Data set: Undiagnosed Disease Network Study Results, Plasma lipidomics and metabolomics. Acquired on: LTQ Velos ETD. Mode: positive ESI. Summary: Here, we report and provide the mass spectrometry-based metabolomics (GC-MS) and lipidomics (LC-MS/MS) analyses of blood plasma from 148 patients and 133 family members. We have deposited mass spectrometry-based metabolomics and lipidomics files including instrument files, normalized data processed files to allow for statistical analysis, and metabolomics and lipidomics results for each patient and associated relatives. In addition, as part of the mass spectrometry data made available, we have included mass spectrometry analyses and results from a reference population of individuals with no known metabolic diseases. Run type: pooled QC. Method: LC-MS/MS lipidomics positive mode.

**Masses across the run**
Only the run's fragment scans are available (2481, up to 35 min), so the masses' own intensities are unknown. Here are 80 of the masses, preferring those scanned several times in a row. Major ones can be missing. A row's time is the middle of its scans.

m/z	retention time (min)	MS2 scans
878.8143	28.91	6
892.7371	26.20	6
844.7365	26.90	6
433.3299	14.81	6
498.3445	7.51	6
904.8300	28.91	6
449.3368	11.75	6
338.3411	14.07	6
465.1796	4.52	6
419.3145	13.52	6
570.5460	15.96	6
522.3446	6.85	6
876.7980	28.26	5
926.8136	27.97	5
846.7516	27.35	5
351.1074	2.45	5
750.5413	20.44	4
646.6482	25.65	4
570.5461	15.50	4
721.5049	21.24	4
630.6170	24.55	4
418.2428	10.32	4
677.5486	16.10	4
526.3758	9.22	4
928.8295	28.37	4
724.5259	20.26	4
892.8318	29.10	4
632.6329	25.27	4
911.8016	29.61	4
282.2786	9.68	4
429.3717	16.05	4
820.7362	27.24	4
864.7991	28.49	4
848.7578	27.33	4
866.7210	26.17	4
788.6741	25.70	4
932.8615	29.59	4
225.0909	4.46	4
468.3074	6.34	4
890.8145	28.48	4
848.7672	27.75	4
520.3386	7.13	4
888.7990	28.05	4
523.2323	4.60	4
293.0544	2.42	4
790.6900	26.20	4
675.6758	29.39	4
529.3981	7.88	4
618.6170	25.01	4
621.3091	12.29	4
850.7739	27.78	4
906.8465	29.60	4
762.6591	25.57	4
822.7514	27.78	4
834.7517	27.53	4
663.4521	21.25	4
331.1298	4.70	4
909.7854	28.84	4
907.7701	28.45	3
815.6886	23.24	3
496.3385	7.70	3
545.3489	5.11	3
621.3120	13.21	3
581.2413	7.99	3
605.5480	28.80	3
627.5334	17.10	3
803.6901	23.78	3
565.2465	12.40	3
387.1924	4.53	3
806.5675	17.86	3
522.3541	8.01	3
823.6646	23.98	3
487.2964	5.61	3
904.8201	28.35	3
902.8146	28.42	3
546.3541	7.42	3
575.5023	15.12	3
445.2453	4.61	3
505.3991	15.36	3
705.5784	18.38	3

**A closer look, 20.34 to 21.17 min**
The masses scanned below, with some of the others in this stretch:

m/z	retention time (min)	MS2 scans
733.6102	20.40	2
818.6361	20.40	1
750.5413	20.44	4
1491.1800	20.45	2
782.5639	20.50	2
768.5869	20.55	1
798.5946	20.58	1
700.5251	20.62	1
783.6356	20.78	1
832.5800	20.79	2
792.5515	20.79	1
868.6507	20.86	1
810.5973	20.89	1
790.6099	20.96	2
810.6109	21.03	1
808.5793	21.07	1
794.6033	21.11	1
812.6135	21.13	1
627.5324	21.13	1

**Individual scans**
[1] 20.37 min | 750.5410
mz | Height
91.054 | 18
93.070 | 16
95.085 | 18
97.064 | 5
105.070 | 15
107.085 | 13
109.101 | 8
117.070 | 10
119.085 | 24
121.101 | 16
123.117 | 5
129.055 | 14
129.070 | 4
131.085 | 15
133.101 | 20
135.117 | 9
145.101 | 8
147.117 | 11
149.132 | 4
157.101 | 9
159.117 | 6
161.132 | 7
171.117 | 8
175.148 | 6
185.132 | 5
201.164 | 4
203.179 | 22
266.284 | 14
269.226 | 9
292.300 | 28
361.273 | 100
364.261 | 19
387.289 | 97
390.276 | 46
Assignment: The ion is C43H77NO7P+. Estimated probability 1.00. Class: Glycerophospholipids.
Peak formulas, by exact mass: 91.054 = C7H7+; 93.070 = C7H9+; 95.085 = C7H11+; 97.064 = C6H9O+; 105.070 = C8H9+; 107.085 = C8H11+; 109.101 = C8H13+; 117.070 = C9H9+; 119.085 = C9H11+; 121.101 = C9H13+; 123.117 = C9H15+; 129.055 = C6H9O3+; 129.070 = C10H9+; 131.085 = C10H11+; 133.101 = C10H13+; 135.117 = C10H15+; 145.101 = C11H13+; 147.117 = C11H15+; 149.132 = C11H17+; 157.101 = C12H13+; 159.117 = C12H15+; 161.132 = C12H17+; 171.117 = C13H15+; 175.148 = C13H19+; 185.132 = C14H17+; 201.164 = C15H21+; 203.179 = C15H23+; 266.284 = C18H36N+; 269.226 = C20H29+; 292.300 = C20H38N+; 361.273 = C23H37O3+; 364.261 = C18H39NO4P+; 387.289 = C25H39O3+; 390.276 = C20H41NO4P+

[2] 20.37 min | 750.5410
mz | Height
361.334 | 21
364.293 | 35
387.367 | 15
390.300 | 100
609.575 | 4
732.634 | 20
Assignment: Likely the lipid PE 38:4 (C43H78NO8P, [M+H-H2O]+). This scan alone may not settle the call. Estimated probability 0.75.
Peak formulas, by exact mass: 361.334 = C24H43NO+•; 390.300 = C24H40NO3+

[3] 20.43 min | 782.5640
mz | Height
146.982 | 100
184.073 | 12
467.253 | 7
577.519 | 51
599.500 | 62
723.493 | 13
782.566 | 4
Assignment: Lipid PC 34:1 (C42H82NO8P, [M+Na]+); chains and positions are not fixed. Estimated probability 0.97.
Peak formulas, by exact mass: 146.982 = C2H5NaO4P+; 467.253 = C23H41NaO6P+; 577.519 = C37H69O4+; 723.493 = C39H73NaO8P+ (loss of C3H9N); 782.566 = C42H82NNaO8P+ (precursor)

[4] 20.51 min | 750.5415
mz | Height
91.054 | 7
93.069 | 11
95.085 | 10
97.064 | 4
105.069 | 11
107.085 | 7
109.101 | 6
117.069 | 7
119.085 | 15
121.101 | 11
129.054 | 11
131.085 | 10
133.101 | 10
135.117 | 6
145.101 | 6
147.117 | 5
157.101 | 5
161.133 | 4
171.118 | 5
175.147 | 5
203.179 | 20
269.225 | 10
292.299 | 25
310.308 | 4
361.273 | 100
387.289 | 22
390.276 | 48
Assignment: The ion is C43H77NO7P+. Estimated probability 1.00. Class: Glycerophospholipids.
Peak formulas, by exact mass: 91.054 = C7H7+; 93.069 = C7H9+; 95.085 = C7H11+; 97.064 = C6H9O+; 105.069 = C8H9+; 107.085 = C8H11+; 109.101 = C8H13+; 117.069 = C9H9+; 119.085 = C9H11+; 121.101 = C9H13+; 129.054 = C6H9O3+; 131.085 = C10H11+; 133.101 = C10H13+; 135.117 = C10H15+; 145.101 = C11H13+; 147.117 = C11H15+; 157.101 = C12H13+; 161.133 = C12H17+; 175.147 = C13H19+; 203.179 = C15H23+; 269.225 = C20H29+; 292.299 = C20H38N+; 361.273 = C23H37O3+; 387.289 = C25H39O3+; 390.276 = C20H41NO4P+

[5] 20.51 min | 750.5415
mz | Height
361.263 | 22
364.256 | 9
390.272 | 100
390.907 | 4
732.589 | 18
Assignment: The ion is C43H77NO7P+. This scan alone may not settle the call.

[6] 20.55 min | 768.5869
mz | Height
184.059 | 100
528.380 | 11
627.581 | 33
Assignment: The ion is C44H83NO7P+. This scan alone may not settle the call.

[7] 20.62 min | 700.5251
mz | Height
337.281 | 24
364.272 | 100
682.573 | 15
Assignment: The ion is C39H75NO7P+. This scan alone may not settle the call.

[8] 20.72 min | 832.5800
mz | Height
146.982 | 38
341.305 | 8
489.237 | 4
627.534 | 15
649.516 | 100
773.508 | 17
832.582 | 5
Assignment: Tentatively the lipid PC 38:4 (C46H84NO8P, [M+Na]+). Estimated probability 0.50.
Peak formulas, by exact mass: 146.982 = C2H5NaO4P+; 341.305 = C21H41O3+; 489.237 = C25H39NaO6P+; 627.534 = C41H71O4+; 773.508 = C43H75NaO8P+ (loss of C3H9N); 832.582 = C46H84NNaO8P+ (precursor)

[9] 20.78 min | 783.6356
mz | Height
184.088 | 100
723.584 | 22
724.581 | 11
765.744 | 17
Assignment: Likely the lipid SM 40:3;O2 (C45H87N2O6P, [M+H]+). This scan alone may not settle the call. Estimated probability 0.84.

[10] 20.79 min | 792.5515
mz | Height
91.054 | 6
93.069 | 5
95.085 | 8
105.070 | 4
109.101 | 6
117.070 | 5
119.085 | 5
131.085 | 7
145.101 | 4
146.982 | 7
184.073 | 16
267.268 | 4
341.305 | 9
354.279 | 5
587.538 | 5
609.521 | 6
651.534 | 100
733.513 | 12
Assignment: The ion is C45H79NO8P+. Estimated probability 1.00. Class: Glycerophospholipids.
Peak formulas, by exact mass: 91.054 = C7H7+; 93.069 = C7H9+; 95.085 = C7H11+; 105.070 = C8H9+; 109.101 = C8H13+; 117.070 = C9H9+; 119.085 = C9H11+; 131.085 = C10H11+; 145.101 = C11H13+; 184.073 = C5H15NO4P+; 267.268 = C18H35O+; 341.305 = C21H41O3+; 354.279 = C24H36NO+; 587.538 = C39H71O3+; 651.534 = C43H71O4+ (loss of C2H8NO4P); 733.513 = C43H74O7P+ (loss of C2H5NO)

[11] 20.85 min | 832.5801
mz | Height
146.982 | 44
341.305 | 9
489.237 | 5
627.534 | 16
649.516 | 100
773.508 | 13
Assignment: Tentatively the lipid PC 38:4 (C46H84NO8P, [M+Na]+). Estimated probability 0.50.
Peak formulas, by exact mass: 146.982 = C2H5NaO4P+; 341.305 = C21H41O3+; 489.237 = C25H39NaO6P+; 627.534 = C41H71O4+; 773.508 = C43H75NaO8P+ (loss of C3H9N)

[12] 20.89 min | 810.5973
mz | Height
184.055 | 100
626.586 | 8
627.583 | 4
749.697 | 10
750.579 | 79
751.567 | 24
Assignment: Ion formula probably C46H85NO8P+. This scan alone may not settle the call.

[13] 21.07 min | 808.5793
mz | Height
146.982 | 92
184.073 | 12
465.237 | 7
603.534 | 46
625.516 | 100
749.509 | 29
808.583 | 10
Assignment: The ion is C44H84NNaO8P+. Estimated probability 0.95. Class: Glycerophospholipids.
Peak formulas, by exact mass: 146.982 = C2H5NaO4P+; 465.237 = C23H39NaO6P+; 603.534 = C39H71O4+; 749.509 = C41H75NaO8P+ (loss of C3H9N); 808.583 = C44H84NNaO8P+ (precursor)

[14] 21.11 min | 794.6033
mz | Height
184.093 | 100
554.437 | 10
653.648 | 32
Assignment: Ion formula probably C46H85NO7P+. This scan alone may not settle the call.

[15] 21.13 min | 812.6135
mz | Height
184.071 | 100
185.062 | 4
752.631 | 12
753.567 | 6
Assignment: Ion formula probably C46H87NO8P+.

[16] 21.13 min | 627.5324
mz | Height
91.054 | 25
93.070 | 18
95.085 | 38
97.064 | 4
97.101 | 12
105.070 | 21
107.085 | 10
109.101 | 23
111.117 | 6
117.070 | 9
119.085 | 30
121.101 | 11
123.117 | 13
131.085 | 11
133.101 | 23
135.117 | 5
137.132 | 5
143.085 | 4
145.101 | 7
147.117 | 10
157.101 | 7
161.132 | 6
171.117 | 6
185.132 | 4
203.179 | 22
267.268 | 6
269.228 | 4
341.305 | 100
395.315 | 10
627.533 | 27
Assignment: Likely formula C41H72O5 ([M+H-H2O]+, ion C41H71O4+). Estimated probability 0.95. Class: Glycerolipids.
Peak formulas, by exact mass: 91.054 = C7H7+; 93.070 = C7H9+; 95.085 = C7H11+; 97.064 = C6H9O+; 97.101 = C7H13+; 105.070 = C8H9+; 107.085 = C8H11+; 109.101 = C8H13+; 111.117 = C8H15+; 117.070 = C9H9+; 119.085 = C9H11+; 121.101 = C9H13+; 123.117 = C9H15+; 131.085 = C10H11+; 133.101 = C10H13+; 135.117 = C10H15+; 137.132 = C10H17+; 143.085 = C11H11+; 145.101 = C11H13+; 147.117 = C11H15+; 157.101 = C12H13+; 161.132 = C12H17+; 171.117 = C13H15+; 185.132 = C14H17+; 203.179 = C15H23+; 267.268 = C18H35O+; 341.305 = C21H41O3+; 395.315 = C24H43O4+; 627.533 = C41H71O4+ (precursor)

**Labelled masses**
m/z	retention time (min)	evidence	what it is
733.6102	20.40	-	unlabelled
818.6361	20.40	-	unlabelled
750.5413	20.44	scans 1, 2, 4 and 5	likely PE 38:4, C43H78NO8P [M+H-H2O]+
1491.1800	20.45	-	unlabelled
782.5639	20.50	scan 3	PC 34:1, C42H82NO8P [M+Na]+
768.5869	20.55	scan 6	probably C44H83NO7P+
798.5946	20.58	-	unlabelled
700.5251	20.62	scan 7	probably C39H75NO7P+
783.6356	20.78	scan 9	likely SM 40:3;O2, C45H87N2O6P [M+H]+
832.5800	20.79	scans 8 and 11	tentatively PC 38:4, C46H84NO8P [M+Na]+
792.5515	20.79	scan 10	C45H79NO8P+
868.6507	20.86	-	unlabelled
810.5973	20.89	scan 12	tentatively C46H85NO8P+
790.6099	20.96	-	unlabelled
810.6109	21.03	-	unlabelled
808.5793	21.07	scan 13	C44H84NNaO8P+
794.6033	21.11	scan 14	tentatively C46H85NO7P+
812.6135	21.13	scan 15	tentatively C46H87NO8P+
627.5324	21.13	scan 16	probably C41H72O5 [M+H-H2O]+